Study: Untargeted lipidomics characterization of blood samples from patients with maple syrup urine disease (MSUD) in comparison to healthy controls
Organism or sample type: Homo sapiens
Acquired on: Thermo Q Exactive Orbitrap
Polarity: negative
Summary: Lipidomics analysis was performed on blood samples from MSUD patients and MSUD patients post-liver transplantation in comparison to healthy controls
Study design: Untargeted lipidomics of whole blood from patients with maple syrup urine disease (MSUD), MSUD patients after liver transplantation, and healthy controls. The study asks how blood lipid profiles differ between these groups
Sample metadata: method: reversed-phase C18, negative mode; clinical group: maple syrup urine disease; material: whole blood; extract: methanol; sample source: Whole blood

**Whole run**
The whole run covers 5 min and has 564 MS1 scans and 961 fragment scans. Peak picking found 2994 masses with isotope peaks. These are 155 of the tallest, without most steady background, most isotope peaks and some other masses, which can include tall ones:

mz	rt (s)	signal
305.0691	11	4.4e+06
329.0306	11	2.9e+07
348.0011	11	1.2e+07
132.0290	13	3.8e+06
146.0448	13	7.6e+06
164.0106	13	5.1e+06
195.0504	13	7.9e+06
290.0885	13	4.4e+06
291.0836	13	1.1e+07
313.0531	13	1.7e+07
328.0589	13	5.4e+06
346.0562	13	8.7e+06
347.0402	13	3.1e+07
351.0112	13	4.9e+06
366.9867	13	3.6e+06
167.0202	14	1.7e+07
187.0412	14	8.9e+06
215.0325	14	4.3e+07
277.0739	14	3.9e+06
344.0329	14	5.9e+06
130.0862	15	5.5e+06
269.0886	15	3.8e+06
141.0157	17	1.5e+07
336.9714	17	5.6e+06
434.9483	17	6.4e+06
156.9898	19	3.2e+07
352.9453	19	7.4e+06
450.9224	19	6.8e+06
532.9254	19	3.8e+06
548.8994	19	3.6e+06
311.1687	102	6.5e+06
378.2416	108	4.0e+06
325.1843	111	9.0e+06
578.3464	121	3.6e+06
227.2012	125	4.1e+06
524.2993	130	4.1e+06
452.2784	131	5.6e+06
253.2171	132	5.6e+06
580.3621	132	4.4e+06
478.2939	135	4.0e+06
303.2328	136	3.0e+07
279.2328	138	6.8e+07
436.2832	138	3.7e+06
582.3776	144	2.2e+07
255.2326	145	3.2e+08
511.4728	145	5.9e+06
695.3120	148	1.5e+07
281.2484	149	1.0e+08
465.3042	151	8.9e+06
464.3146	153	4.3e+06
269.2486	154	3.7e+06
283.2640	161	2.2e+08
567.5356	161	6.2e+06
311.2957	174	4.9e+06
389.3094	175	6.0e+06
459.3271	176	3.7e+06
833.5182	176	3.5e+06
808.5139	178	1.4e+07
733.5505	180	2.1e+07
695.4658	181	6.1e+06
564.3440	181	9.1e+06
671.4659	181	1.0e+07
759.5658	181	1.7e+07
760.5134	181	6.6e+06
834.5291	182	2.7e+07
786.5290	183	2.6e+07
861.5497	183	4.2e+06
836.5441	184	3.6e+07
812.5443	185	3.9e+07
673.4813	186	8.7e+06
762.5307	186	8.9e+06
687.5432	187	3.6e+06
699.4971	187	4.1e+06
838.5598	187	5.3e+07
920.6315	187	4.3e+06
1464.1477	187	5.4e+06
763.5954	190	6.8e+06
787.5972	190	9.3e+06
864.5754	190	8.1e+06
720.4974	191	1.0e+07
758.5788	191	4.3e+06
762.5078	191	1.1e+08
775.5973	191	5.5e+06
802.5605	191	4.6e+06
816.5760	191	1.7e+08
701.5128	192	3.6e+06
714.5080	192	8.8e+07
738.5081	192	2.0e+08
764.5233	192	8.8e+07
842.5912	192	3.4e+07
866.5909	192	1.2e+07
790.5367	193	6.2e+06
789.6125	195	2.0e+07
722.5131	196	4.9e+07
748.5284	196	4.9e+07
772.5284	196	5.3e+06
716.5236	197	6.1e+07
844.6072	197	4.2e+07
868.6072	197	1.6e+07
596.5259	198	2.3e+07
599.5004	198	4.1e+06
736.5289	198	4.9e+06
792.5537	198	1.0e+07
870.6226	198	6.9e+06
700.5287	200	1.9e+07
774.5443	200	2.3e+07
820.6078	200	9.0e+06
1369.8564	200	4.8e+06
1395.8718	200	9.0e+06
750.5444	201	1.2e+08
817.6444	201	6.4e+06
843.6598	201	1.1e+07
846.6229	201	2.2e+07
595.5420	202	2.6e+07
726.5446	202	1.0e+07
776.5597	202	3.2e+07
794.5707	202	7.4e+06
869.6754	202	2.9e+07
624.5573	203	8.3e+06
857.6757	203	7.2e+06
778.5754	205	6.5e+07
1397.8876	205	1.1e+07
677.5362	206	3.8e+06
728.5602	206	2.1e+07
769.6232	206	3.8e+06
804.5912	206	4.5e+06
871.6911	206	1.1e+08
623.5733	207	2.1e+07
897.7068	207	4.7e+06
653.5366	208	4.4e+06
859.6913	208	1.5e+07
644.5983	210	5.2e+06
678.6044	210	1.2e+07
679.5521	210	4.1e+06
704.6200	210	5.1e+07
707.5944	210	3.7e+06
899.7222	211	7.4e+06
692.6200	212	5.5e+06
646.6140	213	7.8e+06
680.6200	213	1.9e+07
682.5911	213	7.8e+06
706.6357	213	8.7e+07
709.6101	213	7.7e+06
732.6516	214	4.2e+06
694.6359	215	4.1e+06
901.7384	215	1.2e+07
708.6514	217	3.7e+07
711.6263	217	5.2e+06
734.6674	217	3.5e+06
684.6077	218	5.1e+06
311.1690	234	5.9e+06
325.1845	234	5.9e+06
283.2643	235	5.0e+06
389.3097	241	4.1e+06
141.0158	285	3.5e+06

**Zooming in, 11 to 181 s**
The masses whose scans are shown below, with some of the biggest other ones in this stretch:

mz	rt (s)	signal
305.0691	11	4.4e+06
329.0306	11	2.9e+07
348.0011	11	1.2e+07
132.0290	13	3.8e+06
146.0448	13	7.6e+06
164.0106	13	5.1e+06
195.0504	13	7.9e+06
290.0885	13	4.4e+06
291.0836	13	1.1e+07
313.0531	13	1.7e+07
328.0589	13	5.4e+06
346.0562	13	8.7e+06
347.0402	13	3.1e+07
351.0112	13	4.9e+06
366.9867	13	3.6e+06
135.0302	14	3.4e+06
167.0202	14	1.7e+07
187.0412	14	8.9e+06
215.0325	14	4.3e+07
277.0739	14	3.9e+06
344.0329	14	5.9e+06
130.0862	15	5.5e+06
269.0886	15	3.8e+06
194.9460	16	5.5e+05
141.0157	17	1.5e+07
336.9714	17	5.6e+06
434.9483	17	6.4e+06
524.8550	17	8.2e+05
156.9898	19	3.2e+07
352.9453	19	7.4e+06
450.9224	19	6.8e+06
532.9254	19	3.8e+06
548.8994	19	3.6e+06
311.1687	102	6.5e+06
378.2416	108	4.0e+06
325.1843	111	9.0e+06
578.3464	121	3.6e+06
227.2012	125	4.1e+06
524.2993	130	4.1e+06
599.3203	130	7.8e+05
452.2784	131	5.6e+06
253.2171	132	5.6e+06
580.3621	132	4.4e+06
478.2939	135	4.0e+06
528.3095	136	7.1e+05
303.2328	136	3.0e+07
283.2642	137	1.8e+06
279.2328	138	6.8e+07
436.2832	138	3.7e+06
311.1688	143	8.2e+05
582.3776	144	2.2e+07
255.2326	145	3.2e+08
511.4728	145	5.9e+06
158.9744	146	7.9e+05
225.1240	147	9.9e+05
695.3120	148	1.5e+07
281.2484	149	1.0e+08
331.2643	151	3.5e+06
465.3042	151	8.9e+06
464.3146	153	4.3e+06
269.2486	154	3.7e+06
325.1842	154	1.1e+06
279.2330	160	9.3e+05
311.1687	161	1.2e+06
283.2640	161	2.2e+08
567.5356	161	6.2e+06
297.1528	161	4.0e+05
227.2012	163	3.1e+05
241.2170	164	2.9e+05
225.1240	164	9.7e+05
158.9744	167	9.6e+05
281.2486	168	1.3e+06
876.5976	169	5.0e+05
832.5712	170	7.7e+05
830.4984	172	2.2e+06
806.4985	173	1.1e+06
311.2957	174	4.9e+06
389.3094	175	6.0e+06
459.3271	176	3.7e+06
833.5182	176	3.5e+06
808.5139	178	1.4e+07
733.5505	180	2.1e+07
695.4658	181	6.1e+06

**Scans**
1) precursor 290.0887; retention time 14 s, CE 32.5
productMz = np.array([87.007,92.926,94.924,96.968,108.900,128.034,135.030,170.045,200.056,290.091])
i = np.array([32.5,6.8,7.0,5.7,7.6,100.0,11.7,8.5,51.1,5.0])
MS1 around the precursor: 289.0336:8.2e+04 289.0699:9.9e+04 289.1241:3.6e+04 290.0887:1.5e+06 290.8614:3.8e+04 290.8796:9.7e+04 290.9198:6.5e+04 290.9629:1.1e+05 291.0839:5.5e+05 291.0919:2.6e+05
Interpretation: The ion is C11H16NO8-. This scan alone may not settle the call.

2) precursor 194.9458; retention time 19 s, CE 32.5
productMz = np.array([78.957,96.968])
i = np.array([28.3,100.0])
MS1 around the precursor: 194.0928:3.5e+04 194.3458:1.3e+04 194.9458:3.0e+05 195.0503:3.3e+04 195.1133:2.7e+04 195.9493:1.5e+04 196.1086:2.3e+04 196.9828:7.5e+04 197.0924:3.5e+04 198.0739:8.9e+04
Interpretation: Reads as inorganic or metal-containing ion. Confidence 0.80.

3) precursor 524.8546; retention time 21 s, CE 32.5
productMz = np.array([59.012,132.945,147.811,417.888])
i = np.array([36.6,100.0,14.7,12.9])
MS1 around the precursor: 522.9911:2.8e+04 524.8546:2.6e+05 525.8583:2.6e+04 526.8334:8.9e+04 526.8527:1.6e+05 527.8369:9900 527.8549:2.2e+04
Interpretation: Reads as inorganic or metal-containing ion. Confidence 0.65.

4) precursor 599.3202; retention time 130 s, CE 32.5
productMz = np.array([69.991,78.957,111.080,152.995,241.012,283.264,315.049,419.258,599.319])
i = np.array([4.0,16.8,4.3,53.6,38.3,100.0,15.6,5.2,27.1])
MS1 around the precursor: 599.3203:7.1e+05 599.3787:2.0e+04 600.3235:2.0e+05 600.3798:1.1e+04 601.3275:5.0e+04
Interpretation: [M-H]- of LPI 18:0, C27H53O12P (rule-based lipid annotation). The spectrum gives chain length, not branching or attachment site.
Peaks: m/z 152.995 C3H6O5P- | m/z 241.012 C6H10O8P- | m/z 283.264 C18H35O2- | m/z 419.258 C21H40O6P- | m/z 599.319 C27H52O12P- (precursor)

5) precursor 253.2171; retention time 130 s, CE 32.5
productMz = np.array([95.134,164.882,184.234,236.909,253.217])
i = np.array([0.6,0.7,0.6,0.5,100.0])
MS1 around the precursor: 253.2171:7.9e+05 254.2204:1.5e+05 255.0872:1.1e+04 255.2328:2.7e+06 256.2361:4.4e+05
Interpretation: Ion formula probably C16H29O2-.

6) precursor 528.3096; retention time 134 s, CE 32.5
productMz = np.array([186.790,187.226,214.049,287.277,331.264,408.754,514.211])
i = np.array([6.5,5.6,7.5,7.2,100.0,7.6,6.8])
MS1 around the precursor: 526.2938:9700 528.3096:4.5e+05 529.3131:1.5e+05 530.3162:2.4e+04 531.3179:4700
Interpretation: Level 3: LPE 22:4 | C27H48NO7P | [M-H]-.
Peaks: m/z 214.049 C5H13NO6P- | m/z 331.264 C22H35O2-

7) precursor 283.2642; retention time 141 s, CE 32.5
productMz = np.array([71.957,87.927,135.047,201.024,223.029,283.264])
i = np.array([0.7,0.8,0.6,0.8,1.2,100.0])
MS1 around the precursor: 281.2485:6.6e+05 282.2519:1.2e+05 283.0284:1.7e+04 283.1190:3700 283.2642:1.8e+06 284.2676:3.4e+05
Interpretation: Ion formula probably C18H35O2-.

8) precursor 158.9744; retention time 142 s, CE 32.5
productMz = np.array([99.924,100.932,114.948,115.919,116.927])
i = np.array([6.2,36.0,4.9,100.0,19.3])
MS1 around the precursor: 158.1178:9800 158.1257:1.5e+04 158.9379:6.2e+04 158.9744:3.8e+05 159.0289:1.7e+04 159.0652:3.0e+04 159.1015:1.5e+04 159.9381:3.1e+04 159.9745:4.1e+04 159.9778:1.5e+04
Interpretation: Reads as inorganic or metal-containing ion. Confidence 0.80.

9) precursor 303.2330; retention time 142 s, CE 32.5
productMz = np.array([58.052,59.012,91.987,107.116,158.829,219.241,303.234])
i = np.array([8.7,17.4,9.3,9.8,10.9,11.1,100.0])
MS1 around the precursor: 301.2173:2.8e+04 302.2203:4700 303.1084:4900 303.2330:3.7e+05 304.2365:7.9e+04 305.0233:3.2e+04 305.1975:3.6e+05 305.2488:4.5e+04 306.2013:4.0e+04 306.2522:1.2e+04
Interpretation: Ion formula probably C20H31O2-. Possibly formed in the source.

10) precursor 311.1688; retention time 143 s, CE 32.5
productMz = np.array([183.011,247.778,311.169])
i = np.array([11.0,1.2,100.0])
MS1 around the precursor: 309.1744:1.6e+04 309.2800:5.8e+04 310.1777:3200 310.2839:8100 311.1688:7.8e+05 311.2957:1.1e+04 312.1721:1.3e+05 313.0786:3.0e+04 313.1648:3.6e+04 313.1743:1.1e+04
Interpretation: Likely formula C17H28O3S ([M-H]-, ion C17H27O3S-). This scan alone may not settle the call. Confidence 0.82.
Peaks: m/z 183.011 C8H7O3S- | m/z 311.169 C17H27O3S- (precursor)
Structure candidates for C17H28O3S [M-H]-, most likely first: C11-LAS, CCCCCCC(CCCC)c1ccc(S(=O)(=O)O)cc1 (0.28) | 4-undecan-3-ylbenzenesulfonic acid, CCCCCCCCC(CC)c1ccc(S(=O)(=O)O)cc1 (0.09) | 4-undecylbenzenesulfonic acid, CCCCCCCCCCCc1ccc(S(=O)(=O)O)cc1 (0.03) | other (0.60)

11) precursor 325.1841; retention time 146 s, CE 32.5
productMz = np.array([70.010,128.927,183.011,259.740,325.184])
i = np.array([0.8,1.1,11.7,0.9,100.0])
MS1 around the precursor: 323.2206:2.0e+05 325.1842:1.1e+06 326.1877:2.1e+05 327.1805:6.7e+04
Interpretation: Ion formula probably C18H29O3S-. Confidence 0.54.
Peaks: m/z 183.011 C8H7O3S- | m/z 325.184 C18H29O3S- (precursor)

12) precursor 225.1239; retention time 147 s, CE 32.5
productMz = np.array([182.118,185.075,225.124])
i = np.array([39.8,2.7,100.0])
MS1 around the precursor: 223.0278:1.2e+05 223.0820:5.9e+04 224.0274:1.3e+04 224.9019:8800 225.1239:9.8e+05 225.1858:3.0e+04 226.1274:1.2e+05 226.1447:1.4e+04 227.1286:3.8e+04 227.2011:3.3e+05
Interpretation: Likely formula C11H18N2O3 ([M-H]-, ion C11H17N2O3-). Confidence 0.90. Class: Diazines. This scan alone may not settle the call.
Peaks: m/z 182.118 C10H16NO2- | m/z 225.124 C11H17N2O3- (precursor)
Structure candidates for C11H18N2O3 [M-H]-, most likely first: pentobarbital, CCCC(C)C1(CC)C(=O)NC(=O)NC1=O (0.24) | Amobarbital, CCC1(CCC(C)C)C(=O)N=C(O)NC1=O (0.18) | 5-ethyl-5-pentan-3-yl-1,3-diazinane-2,4,6-trione, CCC(CC)C1(CC)C(=O)NC(=O)NC1=O (0.05) | 5-ethyl-5-pentyl-1,3-diazinane-2,4,6-trione, CCCCCC1(CC)C(=O)NC(=O)NC1=O (0.05) | 5-butyl-5-propyl-1,3-diazinane-2,4,6-trione, CCCCC1(CCC)C(=O)NC(=O)NC1=O (0.03) | other (0.45)

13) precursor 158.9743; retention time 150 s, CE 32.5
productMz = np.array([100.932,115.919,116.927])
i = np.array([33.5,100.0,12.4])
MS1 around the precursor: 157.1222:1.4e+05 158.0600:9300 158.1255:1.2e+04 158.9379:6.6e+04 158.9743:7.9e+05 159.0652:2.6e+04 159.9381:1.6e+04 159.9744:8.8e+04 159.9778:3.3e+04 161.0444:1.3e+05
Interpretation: Reads as inorganic or metal-containing ion. Confidence 0.80.

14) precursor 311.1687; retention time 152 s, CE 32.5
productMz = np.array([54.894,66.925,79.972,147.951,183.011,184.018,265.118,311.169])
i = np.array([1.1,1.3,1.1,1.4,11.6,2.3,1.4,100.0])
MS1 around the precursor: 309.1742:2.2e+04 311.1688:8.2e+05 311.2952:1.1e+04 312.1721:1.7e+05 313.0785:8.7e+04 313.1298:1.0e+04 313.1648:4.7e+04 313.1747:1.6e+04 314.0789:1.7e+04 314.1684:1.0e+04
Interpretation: Ion formula probably C17H27O3S-. Confidence 0.66. Class: Benzene and substituted derivatives.
Peaks: m/z 183.011 C8H7O3S- | m/z 311.169 C17H27O3S- (precursor)
Structure candidates for C17H28O3S [M-H]-, most likely first: 4-undecan-3-ylbenzenesulfonic acid, CCCCCCCCC(CC)c1ccc(S(=O)(=O)O)cc1 (0.16) | C11-LAS, CCCCCCC(CCCC)c1ccc(S(=O)(=O)O)cc1 (0.10) | 4-undecylbenzenesulfonic acid, CCCCCCCCCCCc1ccc(S(=O)(=O)O)cc1 (0.07) | other (0.67)

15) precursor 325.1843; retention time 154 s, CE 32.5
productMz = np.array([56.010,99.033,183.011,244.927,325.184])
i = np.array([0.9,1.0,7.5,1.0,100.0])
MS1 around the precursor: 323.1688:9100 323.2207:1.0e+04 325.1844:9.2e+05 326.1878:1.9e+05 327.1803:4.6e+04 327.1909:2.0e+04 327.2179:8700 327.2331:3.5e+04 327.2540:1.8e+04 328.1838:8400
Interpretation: Ion formula probably C18H29O3S-. Confidence 0.55. Class: Benzene and substituted derivatives.
Peaks: m/z 183.011 C8H7O3S- | m/z 325.184 C18H29O3S- (precursor)

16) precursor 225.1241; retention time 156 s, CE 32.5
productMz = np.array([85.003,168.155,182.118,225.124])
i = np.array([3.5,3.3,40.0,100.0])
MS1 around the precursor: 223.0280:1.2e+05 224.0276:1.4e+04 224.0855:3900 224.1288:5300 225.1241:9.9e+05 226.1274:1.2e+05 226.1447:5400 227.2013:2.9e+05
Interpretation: Ion formula probably C11H17N2O3-. Confidence 0.51.
Peaks: m/z 182.118 C10H16NO2- | m/z 225.124 C11H17N2O3- (precursor)
Structure candidates for C11H18N2O3 [M-H]-, most likely first: pentobarbital, CCCC(C)C1(CC)C(=O)NC(=O)NC1=O (0.38) | other (0.62)

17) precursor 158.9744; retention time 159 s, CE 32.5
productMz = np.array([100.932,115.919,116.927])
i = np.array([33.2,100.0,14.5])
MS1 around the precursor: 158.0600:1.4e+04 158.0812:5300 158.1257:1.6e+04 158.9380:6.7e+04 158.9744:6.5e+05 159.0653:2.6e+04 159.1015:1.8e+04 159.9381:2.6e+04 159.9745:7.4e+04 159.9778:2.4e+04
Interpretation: Reads as inorganic or metal-containing ion. Confidence 0.80.

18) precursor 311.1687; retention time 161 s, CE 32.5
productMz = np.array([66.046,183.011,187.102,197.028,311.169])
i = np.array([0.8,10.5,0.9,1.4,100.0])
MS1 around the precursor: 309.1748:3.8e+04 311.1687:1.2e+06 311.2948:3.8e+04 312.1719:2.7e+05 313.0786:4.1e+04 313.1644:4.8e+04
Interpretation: [M-H]- of C17H28O3S; probably C11-LAS, CCCCCCC(CCCC)c1ccc(S(=O)(=O)O)cc1 or a near isomer. Confidence 0.78. Class: Benzene and substituted derivatives.
Peaks: m/z 183.011 C8H7O3S- | m/z 197.028 C9H9O3S- | m/z 311.169 C17H27O3S- (precursor)

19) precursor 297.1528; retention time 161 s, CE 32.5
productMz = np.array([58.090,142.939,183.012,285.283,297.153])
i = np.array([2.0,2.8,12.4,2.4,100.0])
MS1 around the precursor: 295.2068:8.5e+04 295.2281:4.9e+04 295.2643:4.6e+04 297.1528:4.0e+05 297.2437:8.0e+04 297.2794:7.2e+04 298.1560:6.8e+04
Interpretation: Likely formula C16H26O3S ([M-H]-, ion C16H25O3S-). Confidence 0.91. Class: Benzene and substituted derivatives. This scan alone may not settle the call.
Peaks: m/z 183.012 C8H7O3S- | m/z 297.153 C16H25O3S- (precursor)
Structure candidates for C16H26O3S [M-H]-, most likely first: 4-decan-3-ylbenzenesulfonic acid, CCCCCCCC(CC)c1ccc(S(=O)(=O)O)cc1 (0.07) | 4-decan-2-ylbenzenesulfonic acid, CCCCCCCCC(C)c1ccc(S(=O)(=O)O)cc1 (0.03) | other (0.90)

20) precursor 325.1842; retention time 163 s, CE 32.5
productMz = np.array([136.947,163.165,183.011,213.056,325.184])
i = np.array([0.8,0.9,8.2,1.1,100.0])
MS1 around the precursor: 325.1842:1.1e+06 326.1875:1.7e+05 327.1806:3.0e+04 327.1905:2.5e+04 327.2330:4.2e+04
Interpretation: Ion formula probably C18H29O3S-. Confidence 0.55.
Peaks: m/z 183.011 C8H7O3S- | m/z 325.184 C18H29O3S- (precursor)

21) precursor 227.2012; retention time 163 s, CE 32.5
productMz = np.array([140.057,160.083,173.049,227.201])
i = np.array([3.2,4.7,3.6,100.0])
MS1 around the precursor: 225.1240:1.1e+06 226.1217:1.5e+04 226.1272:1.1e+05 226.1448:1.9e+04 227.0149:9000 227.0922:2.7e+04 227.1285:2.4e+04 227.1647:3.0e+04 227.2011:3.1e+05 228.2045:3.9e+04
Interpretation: The ion is C14H27O2-. Possibly formed in the source.

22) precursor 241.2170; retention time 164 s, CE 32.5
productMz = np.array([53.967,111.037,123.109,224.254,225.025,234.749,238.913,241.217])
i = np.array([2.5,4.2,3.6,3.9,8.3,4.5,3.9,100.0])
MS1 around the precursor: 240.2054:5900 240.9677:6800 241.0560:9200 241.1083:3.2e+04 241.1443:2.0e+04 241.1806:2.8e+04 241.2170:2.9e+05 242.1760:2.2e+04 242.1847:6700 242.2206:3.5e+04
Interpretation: Ion formula probably C15H29O2-. Possibly formed in the source.

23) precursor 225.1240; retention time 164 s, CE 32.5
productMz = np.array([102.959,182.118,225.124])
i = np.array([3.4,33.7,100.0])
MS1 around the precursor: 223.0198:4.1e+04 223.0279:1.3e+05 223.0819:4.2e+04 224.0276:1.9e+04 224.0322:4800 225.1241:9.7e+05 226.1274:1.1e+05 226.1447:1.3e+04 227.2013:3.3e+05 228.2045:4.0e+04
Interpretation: Likely formula C11H18N2O3 ([M-H]-, ion C11H17N2O3-). Confidence 0.92. Class: Diazines. This scan alone may not settle the call.
Peaks: m/z 182.118 C10H16NO2- | m/z 225.124 C11H17N2O3- (precursor)
Structure candidates for C11H18N2O3 [M-H]-, most likely first: pentobarbital, CCCC(C)C1(CC)C(=O)NC(=O)NC1=O (0.24) | Amobarbital, CCC1(CCC(C)C)C(=O)N=C(O)NC1=O (0.20) | 5-ethyl-5-pentan-3-yl-1,3-diazinane-2,4,6-trione, CCC(CC)C1(CC)C(=O)NC(=O)NC1=O (0.04) | 5-ethyl-5-(2-methylbutyl)-1,3-diazinane-2,4,6-trione, CCC(C)CC1(CC)C(=O)NC(=O)NC1=O (0.03) | other (0.49)

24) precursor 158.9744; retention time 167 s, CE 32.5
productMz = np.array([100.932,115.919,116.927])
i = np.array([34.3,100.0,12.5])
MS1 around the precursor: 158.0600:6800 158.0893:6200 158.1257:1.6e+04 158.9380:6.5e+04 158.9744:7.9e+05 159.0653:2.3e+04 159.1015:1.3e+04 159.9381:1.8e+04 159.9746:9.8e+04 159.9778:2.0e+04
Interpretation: Reads as inorganic or metal-containing ion. Confidence 0.80.

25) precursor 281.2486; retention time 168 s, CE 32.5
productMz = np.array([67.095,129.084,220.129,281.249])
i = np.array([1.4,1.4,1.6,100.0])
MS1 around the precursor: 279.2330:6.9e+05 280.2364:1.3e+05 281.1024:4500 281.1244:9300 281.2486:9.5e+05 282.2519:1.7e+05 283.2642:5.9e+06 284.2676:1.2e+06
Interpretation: Ion formula probably C18H33O2-. Possibly formed in the source.

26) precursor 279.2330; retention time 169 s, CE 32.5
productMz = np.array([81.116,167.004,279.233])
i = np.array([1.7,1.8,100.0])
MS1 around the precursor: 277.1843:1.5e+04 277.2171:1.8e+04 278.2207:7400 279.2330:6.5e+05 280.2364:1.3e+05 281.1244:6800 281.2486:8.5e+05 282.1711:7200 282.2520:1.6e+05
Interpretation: Ion formula probably C18H31O2-. This scan alone may not settle the call.

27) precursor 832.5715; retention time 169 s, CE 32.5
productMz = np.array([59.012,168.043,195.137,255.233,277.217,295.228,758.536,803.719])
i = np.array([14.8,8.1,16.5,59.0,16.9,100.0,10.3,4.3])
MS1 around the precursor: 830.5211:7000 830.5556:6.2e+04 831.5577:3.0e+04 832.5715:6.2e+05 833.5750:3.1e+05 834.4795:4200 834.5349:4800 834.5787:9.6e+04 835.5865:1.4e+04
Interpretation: Tentative: PC 34:2;O (C42H80NO9P, [M+CH3COO]-). Sum composition; the individual chains are not resolved. Compound class: phosphatidylcholine.
Peaks: m/z 168.043 C4H11NO4P- | m/z 255.233 C16H31O2- | m/z 277.217 C18H29O2- | m/z 295.228 C18H31O3-

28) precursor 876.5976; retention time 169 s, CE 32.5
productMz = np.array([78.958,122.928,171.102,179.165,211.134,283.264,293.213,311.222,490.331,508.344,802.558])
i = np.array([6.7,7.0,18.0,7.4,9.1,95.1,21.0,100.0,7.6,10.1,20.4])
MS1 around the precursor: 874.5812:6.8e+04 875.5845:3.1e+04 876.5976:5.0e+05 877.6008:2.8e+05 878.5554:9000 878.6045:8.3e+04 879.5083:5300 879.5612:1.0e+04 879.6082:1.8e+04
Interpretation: Likely formula C44H84NO10P ([M+CH3COO]-, ion C46H87NO12P-). Confidence 0.93. Class: Glycerophospholipids.
Peaks: m/z 171.102 C9H15O3- | m/z 211.134 C12H19O3- | m/z 283.264 C18H35O2- | m/z 293.213 C18H29O3- | m/z 311.222 C18H31O4- | m/z 490.331 C25H49NO6P- | m/z 802.558 C43H81NO10P-

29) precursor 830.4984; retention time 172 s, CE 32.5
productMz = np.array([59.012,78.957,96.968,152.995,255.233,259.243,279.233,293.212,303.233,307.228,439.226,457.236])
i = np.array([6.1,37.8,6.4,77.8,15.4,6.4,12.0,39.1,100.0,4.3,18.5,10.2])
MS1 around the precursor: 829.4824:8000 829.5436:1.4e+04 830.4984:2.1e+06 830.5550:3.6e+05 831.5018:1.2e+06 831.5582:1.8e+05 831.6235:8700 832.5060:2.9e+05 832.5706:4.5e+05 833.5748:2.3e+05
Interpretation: Likely formula C46H74NO10P ([M-H]-, ion C46H73NO10P-). Confidence 0.93. Class: Glycerophospholipids.
Peaks: m/z 152.995 C3H6O5P- | m/z 255.233 C16H31O2- | m/z 259.243 C19H31- | m/z 279.233 C18H31O2- | m/z 293.212 C18H29O3- | m/z 303.233 C20H31O2- | m/z 307.228 C19H31O3- | m/z 439.226 C23H36O6P- | m/z 457.236 C23H38O7P-

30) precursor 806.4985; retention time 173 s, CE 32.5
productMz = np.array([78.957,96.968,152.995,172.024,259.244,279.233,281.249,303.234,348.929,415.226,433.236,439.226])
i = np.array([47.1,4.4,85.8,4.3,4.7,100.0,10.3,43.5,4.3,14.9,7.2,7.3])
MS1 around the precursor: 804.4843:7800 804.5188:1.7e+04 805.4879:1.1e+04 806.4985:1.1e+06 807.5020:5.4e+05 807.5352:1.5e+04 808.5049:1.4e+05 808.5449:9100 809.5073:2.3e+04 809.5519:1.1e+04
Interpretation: Likely formula C44H74NO10P ([M-H]-, ion C44H73NO10P-). Confidence 0.94. Class: Glycerophospholipids.
Peaks: m/z 172.024 C6H6NO5- | m/z 259.244 C19H31- | m/z 279.233 C18H31O2- | m/z 281.249 C18H33O2- | m/z 415.226 C28H31O3- | m/z 433.236 C21H38O7P- | m/z 439.226 C30H31O3-

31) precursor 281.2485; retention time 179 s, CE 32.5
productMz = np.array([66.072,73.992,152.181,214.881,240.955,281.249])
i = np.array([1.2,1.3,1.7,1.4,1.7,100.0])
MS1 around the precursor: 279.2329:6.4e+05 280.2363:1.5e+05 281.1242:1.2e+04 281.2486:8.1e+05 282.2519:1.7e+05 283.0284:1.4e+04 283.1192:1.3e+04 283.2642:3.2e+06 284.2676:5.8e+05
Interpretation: Ion formula probably C18H33O2-. Possibly formed in the source.

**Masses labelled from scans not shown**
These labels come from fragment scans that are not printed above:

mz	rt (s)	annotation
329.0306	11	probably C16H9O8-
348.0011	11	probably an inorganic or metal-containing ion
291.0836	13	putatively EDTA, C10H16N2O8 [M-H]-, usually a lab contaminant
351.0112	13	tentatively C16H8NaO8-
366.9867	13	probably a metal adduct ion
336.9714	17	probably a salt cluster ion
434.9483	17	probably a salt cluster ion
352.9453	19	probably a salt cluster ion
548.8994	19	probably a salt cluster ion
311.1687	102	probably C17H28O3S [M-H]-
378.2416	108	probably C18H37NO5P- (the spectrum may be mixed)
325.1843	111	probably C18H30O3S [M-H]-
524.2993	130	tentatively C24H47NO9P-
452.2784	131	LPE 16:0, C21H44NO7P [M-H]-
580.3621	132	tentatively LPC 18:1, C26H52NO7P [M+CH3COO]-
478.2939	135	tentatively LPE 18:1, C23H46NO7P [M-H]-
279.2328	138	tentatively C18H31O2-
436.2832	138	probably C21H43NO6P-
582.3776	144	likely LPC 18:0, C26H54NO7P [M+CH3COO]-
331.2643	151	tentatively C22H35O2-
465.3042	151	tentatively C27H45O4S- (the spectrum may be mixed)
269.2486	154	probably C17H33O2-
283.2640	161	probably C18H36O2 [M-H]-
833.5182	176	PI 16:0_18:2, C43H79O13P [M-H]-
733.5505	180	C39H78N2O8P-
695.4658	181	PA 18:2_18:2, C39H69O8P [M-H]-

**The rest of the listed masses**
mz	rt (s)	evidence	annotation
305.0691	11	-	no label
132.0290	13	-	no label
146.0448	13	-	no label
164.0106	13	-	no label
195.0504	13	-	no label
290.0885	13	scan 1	probably C11H16NO8-
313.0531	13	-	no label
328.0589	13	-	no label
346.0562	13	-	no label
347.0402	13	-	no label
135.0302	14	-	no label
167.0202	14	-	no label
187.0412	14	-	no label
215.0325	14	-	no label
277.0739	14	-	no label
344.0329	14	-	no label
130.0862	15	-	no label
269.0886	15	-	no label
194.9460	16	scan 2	probably an inorganic or metal-containing ion
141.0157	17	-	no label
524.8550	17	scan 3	probably an inorganic or metal-containing ion
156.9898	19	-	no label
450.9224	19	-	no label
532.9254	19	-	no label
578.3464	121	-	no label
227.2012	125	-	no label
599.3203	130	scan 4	LPI 18:0, C27H53O12P [M-H]-
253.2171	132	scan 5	tentatively C16H29O2-
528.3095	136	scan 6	LPE 22:4, C27H48NO7P [M-H]-
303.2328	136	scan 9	tentatively C20H31O2-
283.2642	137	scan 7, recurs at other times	tentatively C18H35O2- (perhaps background, or a peak's tail)
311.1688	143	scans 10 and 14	probably C17H28O3S [M-H]-
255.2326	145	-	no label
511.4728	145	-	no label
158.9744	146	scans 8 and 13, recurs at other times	probably an inorganic or metal-containing ion (perhaps background, or a peak's tail)
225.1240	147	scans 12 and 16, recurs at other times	probably C11H18N2O3 [M-H]- (perhaps background, or a peak's tail)
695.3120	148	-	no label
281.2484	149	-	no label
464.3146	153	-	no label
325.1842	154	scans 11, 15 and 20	tentatively C18H29O3S-
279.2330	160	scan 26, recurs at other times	tentatively C18H31O2- (perhaps background, or a peak's tail)
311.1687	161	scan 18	likely C11-LAS or an isomer, C17H28O3S [M-H]-, usually a lab contaminant
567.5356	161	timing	probably [2M-H]- of the molecule that gives 283.2640 (C18H36O2)
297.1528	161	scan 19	probably C16H26O3S [M-H]-
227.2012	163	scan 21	probably C14H27O2-
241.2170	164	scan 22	tentatively C15H29O2-
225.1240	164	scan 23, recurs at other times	probably C11H18N2O3 [M-H]- (perhaps background, or a peak's tail)
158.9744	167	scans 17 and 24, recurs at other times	probably an inorganic or metal-containing ion (perhaps background, or a peak's tail)
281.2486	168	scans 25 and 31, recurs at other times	tentatively C18H33O2- (perhaps background, or a peak's tail)
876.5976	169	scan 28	probably C44H84NO10P [M+CH3COO]-
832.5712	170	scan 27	tentatively PC 34:2;O or an isomer, C42H80NO9P [M+CH3COO]-
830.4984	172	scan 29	probably C46H74NO10P [M-H]-
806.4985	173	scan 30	probably C44H74NO10P [M-H]-
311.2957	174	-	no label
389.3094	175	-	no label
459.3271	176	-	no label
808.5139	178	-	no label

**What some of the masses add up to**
- At 161 s, 2 masses probably come from one molecule, C18H36O2: 283.2640 [M-H]- and 567.5356 [2M-H]-.